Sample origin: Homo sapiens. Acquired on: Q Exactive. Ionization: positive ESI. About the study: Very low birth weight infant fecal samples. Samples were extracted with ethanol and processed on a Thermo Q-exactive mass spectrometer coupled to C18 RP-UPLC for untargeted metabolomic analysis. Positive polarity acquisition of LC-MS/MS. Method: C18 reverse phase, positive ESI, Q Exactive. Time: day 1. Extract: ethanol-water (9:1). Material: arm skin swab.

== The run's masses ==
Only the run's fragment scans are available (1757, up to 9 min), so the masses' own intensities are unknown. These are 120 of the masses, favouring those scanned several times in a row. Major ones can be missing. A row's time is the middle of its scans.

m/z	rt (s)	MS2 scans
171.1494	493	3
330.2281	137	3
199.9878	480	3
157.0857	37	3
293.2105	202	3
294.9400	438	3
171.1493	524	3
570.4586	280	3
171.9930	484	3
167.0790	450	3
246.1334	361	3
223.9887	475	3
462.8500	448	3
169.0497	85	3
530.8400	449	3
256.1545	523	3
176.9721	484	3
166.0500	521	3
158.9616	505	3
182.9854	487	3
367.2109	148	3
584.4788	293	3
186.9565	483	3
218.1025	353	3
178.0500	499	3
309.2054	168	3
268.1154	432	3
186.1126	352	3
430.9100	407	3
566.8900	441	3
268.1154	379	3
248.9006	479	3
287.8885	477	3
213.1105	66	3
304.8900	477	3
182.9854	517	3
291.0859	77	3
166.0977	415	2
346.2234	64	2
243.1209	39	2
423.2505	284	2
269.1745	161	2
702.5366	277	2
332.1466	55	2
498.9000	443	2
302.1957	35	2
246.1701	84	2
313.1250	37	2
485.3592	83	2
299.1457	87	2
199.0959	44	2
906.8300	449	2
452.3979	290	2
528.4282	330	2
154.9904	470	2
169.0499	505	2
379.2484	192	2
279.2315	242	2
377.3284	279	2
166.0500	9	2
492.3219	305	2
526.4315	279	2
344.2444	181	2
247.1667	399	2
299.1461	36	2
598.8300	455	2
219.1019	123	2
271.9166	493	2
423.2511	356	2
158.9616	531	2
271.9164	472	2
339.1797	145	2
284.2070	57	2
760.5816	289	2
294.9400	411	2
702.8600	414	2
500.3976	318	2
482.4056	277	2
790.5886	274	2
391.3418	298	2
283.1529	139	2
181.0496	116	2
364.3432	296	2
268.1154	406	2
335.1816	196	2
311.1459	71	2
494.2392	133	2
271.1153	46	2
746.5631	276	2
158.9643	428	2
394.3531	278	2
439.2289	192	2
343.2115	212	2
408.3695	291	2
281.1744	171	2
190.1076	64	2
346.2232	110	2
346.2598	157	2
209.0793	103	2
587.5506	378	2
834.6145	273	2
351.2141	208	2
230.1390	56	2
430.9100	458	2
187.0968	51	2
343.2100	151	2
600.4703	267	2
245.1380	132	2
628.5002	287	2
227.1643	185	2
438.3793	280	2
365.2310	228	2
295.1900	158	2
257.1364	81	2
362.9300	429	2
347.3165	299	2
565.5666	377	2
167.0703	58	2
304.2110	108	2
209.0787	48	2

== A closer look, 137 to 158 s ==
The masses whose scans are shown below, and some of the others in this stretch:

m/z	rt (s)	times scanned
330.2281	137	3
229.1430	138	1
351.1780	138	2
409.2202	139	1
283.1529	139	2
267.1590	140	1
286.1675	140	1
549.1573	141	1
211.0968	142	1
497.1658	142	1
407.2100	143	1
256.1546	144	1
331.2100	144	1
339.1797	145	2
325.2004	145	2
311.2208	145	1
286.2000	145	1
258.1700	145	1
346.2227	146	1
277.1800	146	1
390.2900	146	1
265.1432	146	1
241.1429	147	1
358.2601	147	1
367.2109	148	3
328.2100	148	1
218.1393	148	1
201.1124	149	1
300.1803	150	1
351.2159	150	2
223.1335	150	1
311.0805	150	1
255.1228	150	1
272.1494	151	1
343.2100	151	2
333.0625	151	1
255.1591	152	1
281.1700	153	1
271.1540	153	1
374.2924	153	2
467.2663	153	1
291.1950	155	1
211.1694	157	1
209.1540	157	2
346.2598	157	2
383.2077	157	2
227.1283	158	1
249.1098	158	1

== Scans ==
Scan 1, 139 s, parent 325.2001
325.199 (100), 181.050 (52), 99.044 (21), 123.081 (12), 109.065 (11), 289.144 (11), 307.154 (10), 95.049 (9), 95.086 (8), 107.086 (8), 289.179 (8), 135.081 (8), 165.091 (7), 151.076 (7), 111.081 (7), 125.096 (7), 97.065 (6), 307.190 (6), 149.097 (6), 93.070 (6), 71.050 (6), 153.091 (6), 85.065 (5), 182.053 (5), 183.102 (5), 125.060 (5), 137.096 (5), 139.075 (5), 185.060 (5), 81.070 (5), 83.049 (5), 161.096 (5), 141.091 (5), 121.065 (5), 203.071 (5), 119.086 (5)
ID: The ion is C18H29O5+. A better scan would help confirm this. Estimated probability 0.97.
Peak assignments:
  71.050: C4H7O+
  81.070: C6H9+
  83.049: C5H7O+
  85.065: C5H9O+
  93.070: C7H9+
  95.049: C6H7O+
  95.086: C7H11+
  97.065: C6H9O+
  99.044: C5H7O2+
  107.086: C8H11+
  109.065: C7H9O+
  111.081: C7H11O+
  119.086: C9H11+
  121.065: C8H9O+
  125.060: C7H9O2+
  125.096: C8H13O+
  135.081: C9H11O+
  137.096: C9H13O+
  139.075: C8H11O2+
  141.091: C8H13O2+
  149.097: C10H13O+
  151.076: C9H11O2+
  153.091: C9H13O2+
  161.096: C11H13O+
  165.091: C10H13O2+
  181.050: C9H9O4+
  183.102: C10H15O3+
  289.179: C18H25O3+ (loss of 2 H2O)
  307.190: C18H27O4+ (loss of H2O)
  325.199: C18H29O5+ precursor

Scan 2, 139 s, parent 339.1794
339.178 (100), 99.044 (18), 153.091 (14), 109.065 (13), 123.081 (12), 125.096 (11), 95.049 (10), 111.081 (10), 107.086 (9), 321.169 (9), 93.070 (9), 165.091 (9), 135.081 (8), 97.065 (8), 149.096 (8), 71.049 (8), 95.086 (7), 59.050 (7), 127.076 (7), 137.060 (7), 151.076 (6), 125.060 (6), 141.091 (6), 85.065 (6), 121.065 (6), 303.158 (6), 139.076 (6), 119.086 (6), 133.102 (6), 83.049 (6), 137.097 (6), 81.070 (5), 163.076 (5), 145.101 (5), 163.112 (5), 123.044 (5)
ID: The ion is C18H27O6+. A better scan would help confirm this. Estimated probability 0.91.
Peak assignments:
  59.050: C3H7O+
  71.049: C4H7O+
  81.070: C6H9+
  83.049: C5H7O+
  85.065: C5H9O+
  93.070: C7H9+
  95.049: C6H7O+
  95.086: C7H11+
  97.065: C6H9O+
  99.044: C5H7O2+
  107.086: C8H11+
  109.065: C7H9O+
  111.081: C7H11O+
  119.086: C9H11+
  121.065: C8H9O+
  123.044: C7H7O2+
  125.060: C7H9O2+
  125.096: C8H13O+
  127.076: C7H11O2+
  133.102: C10H13+
  135.081: C9H11O+
  137.060: C8H9O2+
  137.097: C9H13O+
  139.076: C8H11O2+
  141.091: C8H13O2+
  145.101: C11H13+
  149.096: C10H13O+
  151.076: C9H11O2+
  153.091: C9H13O2+
  163.076: C10H11O2+
  163.112: C11H15O+
  165.091: C10H13O2+
  303.158: C18H23O4+ (loss of 2 H2O)
  321.169: C18H25O5+ (loss of H2O)
  339.178: C18H27O6+ precursor

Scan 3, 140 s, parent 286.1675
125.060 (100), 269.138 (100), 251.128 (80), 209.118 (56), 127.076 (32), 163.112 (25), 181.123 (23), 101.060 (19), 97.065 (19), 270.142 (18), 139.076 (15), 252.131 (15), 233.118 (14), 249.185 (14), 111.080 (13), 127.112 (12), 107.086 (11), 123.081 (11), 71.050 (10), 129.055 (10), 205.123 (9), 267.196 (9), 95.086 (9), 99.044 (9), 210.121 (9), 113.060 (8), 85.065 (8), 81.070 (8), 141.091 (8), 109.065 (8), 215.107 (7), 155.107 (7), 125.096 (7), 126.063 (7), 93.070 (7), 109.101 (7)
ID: Tentative composition C14H24NO5+. Estimated probability 0.80.
Peak assignments:
  71.050: C4H7O+
  81.070: C6H9+
  85.065: C5H9O+
  93.070: C7H9+
  95.086: C7H11+
  97.065: C6H9O+
  99.044: C5H7O2+
  101.060: C5H9O2+
  107.086: C8H11+
  109.065: C7H9O+
  109.101: C8H13+
  111.080: C7H11O+
  113.060: C6H9O2+
  125.060: C7H9O2+
  125.096: C8H13O+
  127.076: C7H11O2+
  127.112: C8H15O+
  129.055: C6H9O3+
  139.076: C8H11O2+
  141.091: C8H13O2+
  155.107: C9H15O2+
  163.112: C11H15O+
  181.123: C11H17O2+
  205.123: C13H17O2+
  209.118: C12H17O3+ (loss of C2H7NO2)
  215.107: C14H15O2+
  233.118: C14H17O3+ (loss of 2 H2O + NH3)
  251.128: C14H19O4+ (loss of H2O + NH3)
  269.138: C14H21O5+ (loss of NH3)

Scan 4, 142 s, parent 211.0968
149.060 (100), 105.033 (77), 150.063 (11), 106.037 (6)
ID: Tentatively 2-(2-Hydroxyethoxy)ethyl benzoate, O=C(OCCOCCO)c1ccccc1 or a related isomer (C11H14O4, [M+H]+). Estimated probability 0.52.
Structure candidates for C11H14O4 [M+H]+, most likely first:
  2-(2-Hydroxyethoxy)ethyl benzoate, O=C(OCCOCCO)c1ccccc1: 44%
  none of these: 56%
Peak assignments:
  105.033: C7H5O+
  149.060: C9H9O2+ (loss of C2H6O2)

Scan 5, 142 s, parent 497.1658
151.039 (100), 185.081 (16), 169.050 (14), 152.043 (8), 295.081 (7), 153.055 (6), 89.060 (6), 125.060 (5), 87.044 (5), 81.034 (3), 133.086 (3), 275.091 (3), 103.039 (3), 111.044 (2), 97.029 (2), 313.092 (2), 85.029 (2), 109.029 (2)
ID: Tentatively COc1cc(C(=O)OCC2OC(Oc3cc(OC)c(OC)c(OC)c3)C(O)C(O)C2O)ccc1O or a related isomer (C23H28O12, [M+H]+). Estimated probability 0.53.
Peak assignments:
  87.044: C4H7O2+
  89.060: C4H9O2+
  125.060: C7H9O2+
  151.039: C8H7O3+
  153.055: C8H9O3+
  169.050: C8H9O4+
  185.081: C9H13O4+
  295.081: C14H15O7+

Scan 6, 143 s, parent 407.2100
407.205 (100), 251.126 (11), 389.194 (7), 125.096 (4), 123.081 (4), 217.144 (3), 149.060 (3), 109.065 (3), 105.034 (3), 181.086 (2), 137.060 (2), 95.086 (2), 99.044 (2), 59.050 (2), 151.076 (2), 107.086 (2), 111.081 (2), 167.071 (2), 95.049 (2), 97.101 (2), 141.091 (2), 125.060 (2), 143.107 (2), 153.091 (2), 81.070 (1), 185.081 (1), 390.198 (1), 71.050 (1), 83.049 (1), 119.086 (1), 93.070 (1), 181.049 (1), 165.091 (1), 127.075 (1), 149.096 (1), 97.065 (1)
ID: Low-mass fragments fit 119.086 C9H11+, 107.086 C8H11+, 97.101 C7H13+, 95.086 C7H11+, 93.070 C7H9+, 81.070 C6H9+, 59.050 C3H7O+.

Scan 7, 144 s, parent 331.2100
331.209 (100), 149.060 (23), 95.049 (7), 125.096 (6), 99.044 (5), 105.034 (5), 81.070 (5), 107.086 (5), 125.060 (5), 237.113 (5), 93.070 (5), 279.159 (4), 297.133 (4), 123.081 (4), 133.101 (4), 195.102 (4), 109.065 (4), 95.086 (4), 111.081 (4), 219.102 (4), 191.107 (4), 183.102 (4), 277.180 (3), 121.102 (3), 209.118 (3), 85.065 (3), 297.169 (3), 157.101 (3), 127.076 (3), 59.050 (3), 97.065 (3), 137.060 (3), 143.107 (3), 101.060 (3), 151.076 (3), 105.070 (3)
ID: Ion C15H32NaO6+, likely [M+Na]+ of C15H32O6; structure open. Another ion of the same compound would help confirm this. Estimated probability 0.85.
Peak assignments:
  59.050: C3H7O+
  81.070: C6H9+
  85.065: C5H9O+
  93.070: C7H9+
  95.049: C6H7O+
  95.086: C7H11+
  97.065: C6H9O+
  99.044: C5H7O2+
  101.060: C5H9O2+
  105.034: C7H5O+
  105.070: C8H9+
  107.086: C8H11+
  109.065: C7H9O+
  111.081: C7H11O+
  121.102: C9H13+
  125.060: C7H9O2+
  125.096: C8H13O+
  127.076: C7H11O2+
  133.101: C10H13+
  137.060: C8H9O2+
  143.107: C8H15O2+
  151.076: C9H11O2+
  157.101: C12H13+
  331.209: C15H32NaO6+ precursor

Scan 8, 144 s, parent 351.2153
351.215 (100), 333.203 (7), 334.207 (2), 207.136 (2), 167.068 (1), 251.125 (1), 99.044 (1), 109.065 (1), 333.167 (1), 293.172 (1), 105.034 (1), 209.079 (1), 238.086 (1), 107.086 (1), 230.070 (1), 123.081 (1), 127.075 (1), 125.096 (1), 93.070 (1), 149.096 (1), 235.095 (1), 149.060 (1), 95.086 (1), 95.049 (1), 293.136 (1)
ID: Tentative composition C20H31O5+. A better scan would help confirm this.

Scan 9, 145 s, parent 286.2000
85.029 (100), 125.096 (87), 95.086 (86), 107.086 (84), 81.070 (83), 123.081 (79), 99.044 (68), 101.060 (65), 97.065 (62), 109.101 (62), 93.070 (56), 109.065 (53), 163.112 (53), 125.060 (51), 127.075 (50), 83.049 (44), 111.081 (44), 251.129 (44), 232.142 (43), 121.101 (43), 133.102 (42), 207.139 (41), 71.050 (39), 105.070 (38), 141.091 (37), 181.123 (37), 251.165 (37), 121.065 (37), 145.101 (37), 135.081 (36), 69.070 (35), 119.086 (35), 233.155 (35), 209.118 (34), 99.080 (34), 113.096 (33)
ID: Tentative composition C15H28NO4+. Estimated probability 0.65.
Peak assignments:
  69.070: C5H9+
  71.050: C4H7O+
  81.070: C6H9+
  83.049: C5H7O+
  85.029: C4H5O2+
  93.070: C7H9+
  95.086: C7H11+
  97.065: C6H9O+
  99.044: C5H7O2+
  99.080: C6H11O+
  101.060: C5H9O2+
  105.070: C8H9+
  107.086: C8H11+
  109.065: C7H9O+
  109.101: C8H13+
  111.081: C7H11O+
  113.096: C7H13O+
  119.086: C9H11+
  121.065: C8H9O+
  121.101: C9H13+
  125.060: C7H9O2+
  125.096: C8H13O+
  127.075: C7H11O2+
  133.102: C10H13+
  135.081: C9H11O+
  141.091: C8H13O2+
  145.101: C11H13+
  181.123: C11H17O2+
  207.139: C13H19O2+
  209.118: C12H17O3+
  233.155: C15H21O2+ (loss of 2 H2O + NH3)
  251.165: C15H23O3+ (loss of H2O + NH3)

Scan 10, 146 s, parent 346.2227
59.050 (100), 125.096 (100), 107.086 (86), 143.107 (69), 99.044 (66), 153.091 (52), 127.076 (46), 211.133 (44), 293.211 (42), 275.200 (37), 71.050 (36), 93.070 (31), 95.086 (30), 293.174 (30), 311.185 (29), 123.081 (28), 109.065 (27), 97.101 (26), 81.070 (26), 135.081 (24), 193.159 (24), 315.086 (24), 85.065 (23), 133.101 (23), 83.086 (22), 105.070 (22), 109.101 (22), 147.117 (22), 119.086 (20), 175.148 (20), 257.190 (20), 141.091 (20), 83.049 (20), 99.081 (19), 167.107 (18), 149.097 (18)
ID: Ion C17H32NO6+, likely [M+NH4]+ of C17H28O6; structure open. Estimated probability 0.84.
Peak assignments:
  59.050: C3H7O+
  71.050: C4H7O+
  81.070: C6H9+
  83.049: C5H7O+
  83.086: C6H11+
  85.065: C5H9O+
  93.070: C7H9+
  95.086: C7H11+
  97.101: C7H13+
  99.044: C5H7O2+
  99.081: C6H11O+
  105.070: C8H9+
  107.086: C8H11+
  109.065: C7H9O+
  109.101: C8H13+
  119.086: C9H11+
  125.096: C8H13O+
  127.076: C7H11O2+
  133.101: C10H13+
  135.081: C9H11O+
  141.091: C8H13O2+
  143.107: C8H15O2+
  147.117: C11H15+
  149.097: C10H13O+
  153.091: C9H13O2+
  167.107: C10H15O2+
  175.148: C13H19+
  193.159: C13H21O+
  211.133: C12H19O3+
  293.174: C17H25O4+ (loss of 2 H2O + NH3)
  311.185: C17H27O5+ (loss of H2O + NH3)

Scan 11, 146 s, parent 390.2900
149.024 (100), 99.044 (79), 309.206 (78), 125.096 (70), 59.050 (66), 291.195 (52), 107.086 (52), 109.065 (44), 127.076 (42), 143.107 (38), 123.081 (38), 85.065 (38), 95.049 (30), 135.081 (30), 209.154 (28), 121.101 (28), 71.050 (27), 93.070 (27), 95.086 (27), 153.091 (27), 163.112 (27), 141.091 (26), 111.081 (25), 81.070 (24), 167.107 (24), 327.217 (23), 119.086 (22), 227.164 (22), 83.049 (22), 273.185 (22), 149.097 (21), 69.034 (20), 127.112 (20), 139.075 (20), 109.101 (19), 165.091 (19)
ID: Low-mass fragments fit 121.101 C9H13+, 119.086 C9H11+, 109.101 C8H13+, 107.086 C8H11+, 95.086 C7H11+, 93.070 C7H9+, 81.070 C6H9+, 59.050 C3H7O+.

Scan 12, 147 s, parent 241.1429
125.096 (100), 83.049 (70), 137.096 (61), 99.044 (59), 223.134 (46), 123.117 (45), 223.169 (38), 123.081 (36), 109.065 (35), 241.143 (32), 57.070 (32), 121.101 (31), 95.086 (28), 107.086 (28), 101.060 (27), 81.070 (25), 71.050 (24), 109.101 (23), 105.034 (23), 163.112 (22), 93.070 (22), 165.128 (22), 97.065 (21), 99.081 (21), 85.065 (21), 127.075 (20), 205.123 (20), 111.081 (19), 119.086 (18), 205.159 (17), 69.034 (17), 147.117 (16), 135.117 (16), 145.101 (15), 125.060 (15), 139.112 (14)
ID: Ion C13H21O4+, likely [M+H]+ of C13H20O4; structure open. Estimated probability 0.72.
Structure candidates for C13H20O4 [M+H]+, most likely first:
  6,6-dimethylundecane-2,5,7,10-tetrone, CC(=O)CCC(=O)C(C)(C)C(=O)CCC(C)=O (in silico): 9%
  tridecane-2,5,9,12-tetrone, CC(=O)CCC(=O)CCCC(=O)CCC(C)=O: 8%
  none of these: 83%
Peak assignments:
  57.070: C4H9+
  69.034: C4H5O+
  71.050: C4H7O+
  81.070: C6H9+
  83.049: C5H7O+
  85.065: C5H9O+
  93.070: C7H9+
  95.086: C7H11+
  97.065: C6H9O+
  99.044: C5H7O2+
  99.081: C6H11O+
  101.060: C5H9O2+
  105.034: C7H5O+
  107.086: C8H11+
  109.065: C7H9O+
  109.101: C8H13+
  111.081: C7H11O+
  119.086: C9H11+
  121.101: C9H13+
  123.117: C9H15+
  125.060: C7H9O2+
  125.096: C8H13O+
  127.075: C7H11O2+
  135.117: C10H15+
  137.096: C9H13O+
  139.112: C9H15O+
  145.101: C11H13+
  147.117: C11H15+ (loss of C2H6O4)
  163.112: C11H15O+ (loss of C2H6O3)
  165.128: C11H17O+ (loss of C2H4O3)
  205.123: C13H17O2+ (loss of 2 H2O)
  223.134: C13H19O3+ (loss of H2O)
  241.143: C13H21O4+ precursor

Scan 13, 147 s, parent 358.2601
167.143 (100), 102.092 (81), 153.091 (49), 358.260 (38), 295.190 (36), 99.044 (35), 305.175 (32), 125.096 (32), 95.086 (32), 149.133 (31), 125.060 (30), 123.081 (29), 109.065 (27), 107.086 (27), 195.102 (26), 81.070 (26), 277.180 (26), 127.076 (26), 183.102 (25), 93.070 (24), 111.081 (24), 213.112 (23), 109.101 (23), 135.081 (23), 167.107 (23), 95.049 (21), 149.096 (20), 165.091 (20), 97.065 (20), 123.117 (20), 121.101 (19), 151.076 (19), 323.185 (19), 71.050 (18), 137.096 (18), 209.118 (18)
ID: Tentative composition C19H36NO5+. Estimated probability 0.81.
Peak assignments:
  71.050: C4H7O+
  81.070: C6H9+
  93.070: C7H9+
  95.049: C6H7O+
  95.086: C7H11+
  97.065: C6H9O+
  99.044: C5H7O2+
  107.086: C8H11+
  109.065: C7H9O+
  109.101: C8H13+
  111.081: C7H11O+
  121.101: C9H13+
  123.117: C9H15+
  125.060: C7H9O2+
  125.096: C8H13O+
  127.076: C7H11O2+
  135.081: C9H11O+
  137.096: C9H13O+
  149.096: C10H13O+
  149.133: C11H17+
  151.076: C9H11O2+
  153.091: C9H13O2+
  165.091: C10H13O2+
  167.107: C10H15O2+
  167.143: C11H19O+
  183.102: C10H15O3+
  195.102: C11H15O3+
  213.112: C11H17O4+
  277.180: C17H25O3+
  295.190: C17H27O4+
  358.260: C19H36NO5+ precursor

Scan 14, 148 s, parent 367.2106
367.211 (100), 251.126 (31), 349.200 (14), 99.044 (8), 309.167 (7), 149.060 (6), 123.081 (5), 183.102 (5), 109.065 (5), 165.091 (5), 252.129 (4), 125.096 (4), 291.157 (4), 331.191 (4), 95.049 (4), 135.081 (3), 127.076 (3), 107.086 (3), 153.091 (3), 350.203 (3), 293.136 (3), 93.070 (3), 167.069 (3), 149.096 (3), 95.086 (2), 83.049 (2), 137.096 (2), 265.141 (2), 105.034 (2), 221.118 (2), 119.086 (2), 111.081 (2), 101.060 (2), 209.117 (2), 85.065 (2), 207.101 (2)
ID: Probably not a sample metabolite as such: magnesium adduct ion, MgC16H36O5Cl+. Estimated probability 0.67.

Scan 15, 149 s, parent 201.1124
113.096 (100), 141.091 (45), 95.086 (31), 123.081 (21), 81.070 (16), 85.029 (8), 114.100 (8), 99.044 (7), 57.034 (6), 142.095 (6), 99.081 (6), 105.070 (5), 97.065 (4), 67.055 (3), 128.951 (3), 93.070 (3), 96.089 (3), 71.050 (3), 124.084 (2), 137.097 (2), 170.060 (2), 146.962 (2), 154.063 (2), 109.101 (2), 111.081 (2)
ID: Ion C10H17O4+, likely [M+H]+ of C10H16O4; structure open. Estimated probability 0.86.
Peak assignments:
  57.034: C3H5O+
  81.070: C6H9+
  85.029: C4H5O2+
  95.086: C7H11+
  99.044: C5H7O2+
  99.081: C6H11O+
  105.070: C8H9+
  113.096: C7H13O+ (loss of C3H4O3)
  141.091: C8H13O2+ (loss of C2H4O2)

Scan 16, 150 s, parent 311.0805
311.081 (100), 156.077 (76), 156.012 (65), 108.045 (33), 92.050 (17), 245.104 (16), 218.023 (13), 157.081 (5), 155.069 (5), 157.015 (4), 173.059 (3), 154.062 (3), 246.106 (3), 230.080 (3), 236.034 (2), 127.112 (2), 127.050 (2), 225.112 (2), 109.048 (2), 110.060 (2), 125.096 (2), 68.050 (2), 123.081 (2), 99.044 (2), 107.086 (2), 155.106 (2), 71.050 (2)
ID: C12H14N4O4S, seen as [M+H]+. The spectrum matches Sulfadimethoxine, COc1cc(NS(=O)(=O)c2ccc(N)cc2)nc(OC)n1 (MSI level 2). Ambiguous: Sulfadoxine (COc1ncnc(NS(=O)(=O)c2ccc(N)cc2)c1OC) fits too.
Peak assignments:
  92.050: C6H6N+
  108.045: C6H6NO+
  110.060: C6H8NO+
  127.050: C5H7N2O2+
  154.062: C6H8N3O2+
  156.012: C6H6NO2S+
  156.077: C6H10N3O2+
  218.023: C6H8N3O4S+ (loss of C6H7N)
  245.104: C12H13N4O2+ (loss of H2O2S)
  311.081: C12H15N4O4S+ precursor

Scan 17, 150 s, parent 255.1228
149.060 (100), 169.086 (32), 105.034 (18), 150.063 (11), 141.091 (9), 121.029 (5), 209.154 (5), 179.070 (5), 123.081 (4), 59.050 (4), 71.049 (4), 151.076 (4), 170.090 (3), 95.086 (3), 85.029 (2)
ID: [M+H]+ of C13H18O5; best candidate, uncertain: 2-[2-(2-hydroxyethoxy)ethoxy]ethyl benzoate, O=C(OCCOCCOCCO)c1ccccc1. Estimated probability 0.62. Likely class: Benzene and substituted derivatives.
Structure candidates for C13H18O5 [M+H]+, most likely first:
  2-[2-(2-hydroxyethoxy)ethoxy]ethyl benzoate, O=C(OCCOCCOCCO)c1ccccc1: 62%
  none of these: 38%
Peak assignments:
  59.050: C3H7O+
  105.034: C7H5O+
  121.029: C7H5O2+
  141.091: C8H13O2+
  149.060: C9H9O2+
  169.086: C9H13O3+ (loss of C4H6O2)
  179.070: C10H11O3+ (loss of C3H8O2)

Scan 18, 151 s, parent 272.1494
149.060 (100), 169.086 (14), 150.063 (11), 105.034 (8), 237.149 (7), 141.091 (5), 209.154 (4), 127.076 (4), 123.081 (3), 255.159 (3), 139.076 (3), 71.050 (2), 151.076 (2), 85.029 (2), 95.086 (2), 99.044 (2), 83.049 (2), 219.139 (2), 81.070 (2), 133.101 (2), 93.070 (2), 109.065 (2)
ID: Appears at about the same time as scan 17, and together they fit one molecule, C13H18O5, as [M+H]+ there and [M+NH4]+ here. [M+NH4]+ of C13H18O5; best candidate, uncertain: 2-[2-(2-hydroxyethoxy)ethoxy]ethyl benzoate, O=C(OCCOCCOCCO)c1ccccc1. Estimated probability 0.57.
Structure candidates for C13H18O5 [M+NH4]+, most likely first:
  2-[2-(2-hydroxyethoxy)ethoxy]ethyl benzoate, O=C(OCCOCCOCCO)c1ccccc1: 57%
  none of these: 43%
Peak assignments:
  105.034: C7H5O+
  141.091: C8H13O2+
  149.060: C9H9O2+
  169.086: C9H13O3+

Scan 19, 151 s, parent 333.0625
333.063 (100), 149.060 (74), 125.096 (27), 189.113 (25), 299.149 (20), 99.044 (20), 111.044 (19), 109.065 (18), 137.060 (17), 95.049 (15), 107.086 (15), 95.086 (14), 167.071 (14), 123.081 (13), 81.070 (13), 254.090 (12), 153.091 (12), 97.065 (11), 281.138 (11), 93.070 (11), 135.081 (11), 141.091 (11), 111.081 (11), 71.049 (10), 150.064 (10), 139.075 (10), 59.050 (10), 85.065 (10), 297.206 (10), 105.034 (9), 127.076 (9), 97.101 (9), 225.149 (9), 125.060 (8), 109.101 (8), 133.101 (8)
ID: Appears at about the same time as scan 16, and together they fit one molecule, C12H14N4O4S, as [M+H]+ there and [M+Na]+ here. [M+Na]+ of C12H14N4O4S; best candidate, uncertain: Sulfadimethoxine, COc1cc(NS(=O)(=O)c2ccc(N)cc2)nc(OC)n1. Another ion of the same compound would help confirm this. Estimated probability 0.54.
Peak assignments:
  59.050: C3H7O+
  71.049: C4H7O+
  81.070: C6H9+
  85.065: C5H9O+
  93.070: C7H9+
  95.049: C6H7O+
  95.086: C7H11+
  97.065: C6H9O+
  99.044: C5H7O2+
  105.034: C7H5O+
  107.086: C8H11+
  109.065: C7H9O+
  109.101: C8H13+
  111.044: C6H7O2+
  111.081: C7H11O+
  125.060: C7H9O2+
  125.096: C8H13O+
  127.076: C7H11O2+
  133.101: C10H13+
  135.081: C9H11O+
  137.060: C8H9O2+
  139.075: C8H11O2+
  141.091: C8H13O2+
  149.060: C9H9O2+
  153.091: C9H13O2+
  167.071: C9H11O3+
  254.090: C12H13N3NaO2+ (loss of HNO2S)
  333.063: C12H14N4NaO4S+ precursor

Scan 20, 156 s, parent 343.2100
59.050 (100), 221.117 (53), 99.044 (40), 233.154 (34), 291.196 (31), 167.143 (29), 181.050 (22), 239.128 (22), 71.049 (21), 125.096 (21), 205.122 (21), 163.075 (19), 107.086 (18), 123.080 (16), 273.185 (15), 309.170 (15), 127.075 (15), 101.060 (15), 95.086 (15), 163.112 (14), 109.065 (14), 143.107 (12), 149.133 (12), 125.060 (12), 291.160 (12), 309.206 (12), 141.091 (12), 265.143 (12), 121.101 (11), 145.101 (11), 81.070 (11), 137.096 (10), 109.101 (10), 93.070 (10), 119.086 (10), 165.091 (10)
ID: Tentative composition C18H31O6+. Estimated probability 0.78.
Peak assignments:
  59.050: C3H7O+
  71.049: C4H7O+
  81.070: C6H9+
  93.070: C7H9+
  95.086: C7H11+
  99.044: C5H7O2+
  101.060: C5H9O2+
  107.086: C8H11+
  109.065: C7H9O+
  109.101: C8H13+
  119.086: C9H11+
  121.101: C9H13+
  125.060: C7H9O2+
  125.096: C8H13O+
  127.075: C7H11O2+
  137.096: C9H13O+
  141.091: C8H13O2+
  143.107: C8H15O2+
  145.101: C11H13+
  149.133: C11H17+
  163.075: C10H11O2+
  163.112: C11H15O+
  165.091: C10H13O2+
  167.143: C11H19O+
  181.050: C9H9O4+
  233.154: C15H21O2+
  239.128: C13H19O4+
  265.143: C15H21O4+
  291.160: C17H23O4+
  309.170: C17H25O5+

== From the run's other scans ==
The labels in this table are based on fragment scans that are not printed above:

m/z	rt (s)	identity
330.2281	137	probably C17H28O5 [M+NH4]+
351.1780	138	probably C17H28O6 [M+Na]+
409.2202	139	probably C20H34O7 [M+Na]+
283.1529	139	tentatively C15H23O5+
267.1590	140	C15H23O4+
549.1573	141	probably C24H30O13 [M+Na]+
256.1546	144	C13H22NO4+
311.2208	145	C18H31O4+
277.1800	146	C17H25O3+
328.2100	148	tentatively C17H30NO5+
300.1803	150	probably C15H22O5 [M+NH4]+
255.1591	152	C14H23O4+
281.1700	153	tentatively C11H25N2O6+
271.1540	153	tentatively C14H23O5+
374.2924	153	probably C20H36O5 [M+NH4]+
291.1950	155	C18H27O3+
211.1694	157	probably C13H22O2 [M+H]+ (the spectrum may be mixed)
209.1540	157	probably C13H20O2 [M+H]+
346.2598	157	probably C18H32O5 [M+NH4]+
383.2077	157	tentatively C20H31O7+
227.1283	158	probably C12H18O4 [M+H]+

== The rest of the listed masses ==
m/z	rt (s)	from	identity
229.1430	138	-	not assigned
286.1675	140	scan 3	tentatively C14H24NO5+
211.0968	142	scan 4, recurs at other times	tentatively 2-(2-Hydroxyethoxy)ethyl benzoate or an isomer, C11H14O4 [M+H]+, usually a lab contaminant (perhaps background, or a peak's tail)
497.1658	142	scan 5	tentatively COc1cc(C(=O)OCC2OC(Oc3cc(OC)c(OC)c(OC)c3)C(O)C(O)C2O)ccc1O or an isomer, C23H28O12 [M+H]+
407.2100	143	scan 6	not assigned
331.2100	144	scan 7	probably C15H32O6 [M+Na]+
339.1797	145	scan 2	probably C18H27O6+
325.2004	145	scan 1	probably C18H29O5+
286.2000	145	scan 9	tentatively C15H28NO4+
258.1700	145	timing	probably [M+NH4]+ of the molecule that gives 241.1429 (C13H20O4)
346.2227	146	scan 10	probably C17H28O6 [M+NH4]+
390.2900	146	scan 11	not assigned
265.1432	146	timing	probably [M+H-H2O]+ of the molecule that gives 300.1803 (C15H22O5)
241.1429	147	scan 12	probably C13H20O4 [M+H]+
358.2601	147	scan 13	tentatively C19H36NO5+
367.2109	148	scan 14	probably a magnesium adduct ion
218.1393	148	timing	probably [M+NH4]+ of the molecule that gives 201.1124 (C10H16O4)
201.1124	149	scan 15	probably C10H16O4 [M+H]+
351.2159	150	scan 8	tentatively C20H31O5+
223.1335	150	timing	probably [M+H-H2O]+ of the molecule that gives 241.1429 (C13H20O4)
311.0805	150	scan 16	putatively Sulfadimethoxine or an isomer, C12H14N4O4S [M+H]+, often an added standard
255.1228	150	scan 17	tentatively 2-[2-(2-hydroxyethoxy)ethoxy]ethyl benzoate, C13H18O5 [M+H]+, usually a lab contaminant
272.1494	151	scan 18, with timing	probably [M+NH4]+ of the molecule that gives 255.1228 (tentatively 2-[2-(2-hydroxyethoxy)ethoxy]ethyl benzoate), usually a lab contaminant
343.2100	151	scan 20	tentatively C18H31O6+
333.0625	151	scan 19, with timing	probably [M+Na]+ of the molecule that gives 311.0805 (putatively Sulfadimethoxine or an isomer), often an added standard
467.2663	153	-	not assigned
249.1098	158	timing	probably [M+Na]+ of the molecule that gives 227.1283 (C12H18O4)

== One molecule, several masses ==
- At 147 s, 3 masses probably come from one molecule, C13H20O4: 241.1429 [M+H]+, 258.1700 [M+NH4]+ and 223.1335 [M+H-H2O]+.
- At 149 s, 2 masses probably come from one molecule, C10H16O4: 201.1124 [M+H]+ and 218.1393 [M+NH4]+.
- At 150 s, 2 masses probably come from one molecule, C15H22O5: 300.1803 [M+NH4]+ and 265.1432 [M+H-H2O]+.
- At 150 s, 2 masses probably come from one molecule, putatively Sulfadimethoxine or an isomer (C12H14N4O4S), often an added standard: 311.0805 [M+H]+ and 333.0625 [M+Na]+.
- At 150 s, 2 masses probably come from one molecule, tentatively 2-[2-(2-hydroxyethoxy)ethoxy]ethyl benzoate (C13H18O5), usually a lab contaminant: 255.1228 [M+H]+ and 272.1494 [M+NH4]+.
- At 158 s, 2 masses probably come from one molecule, C12H18O4: 227.1283 [M+H]+ and 249.1098 [M+Na]+.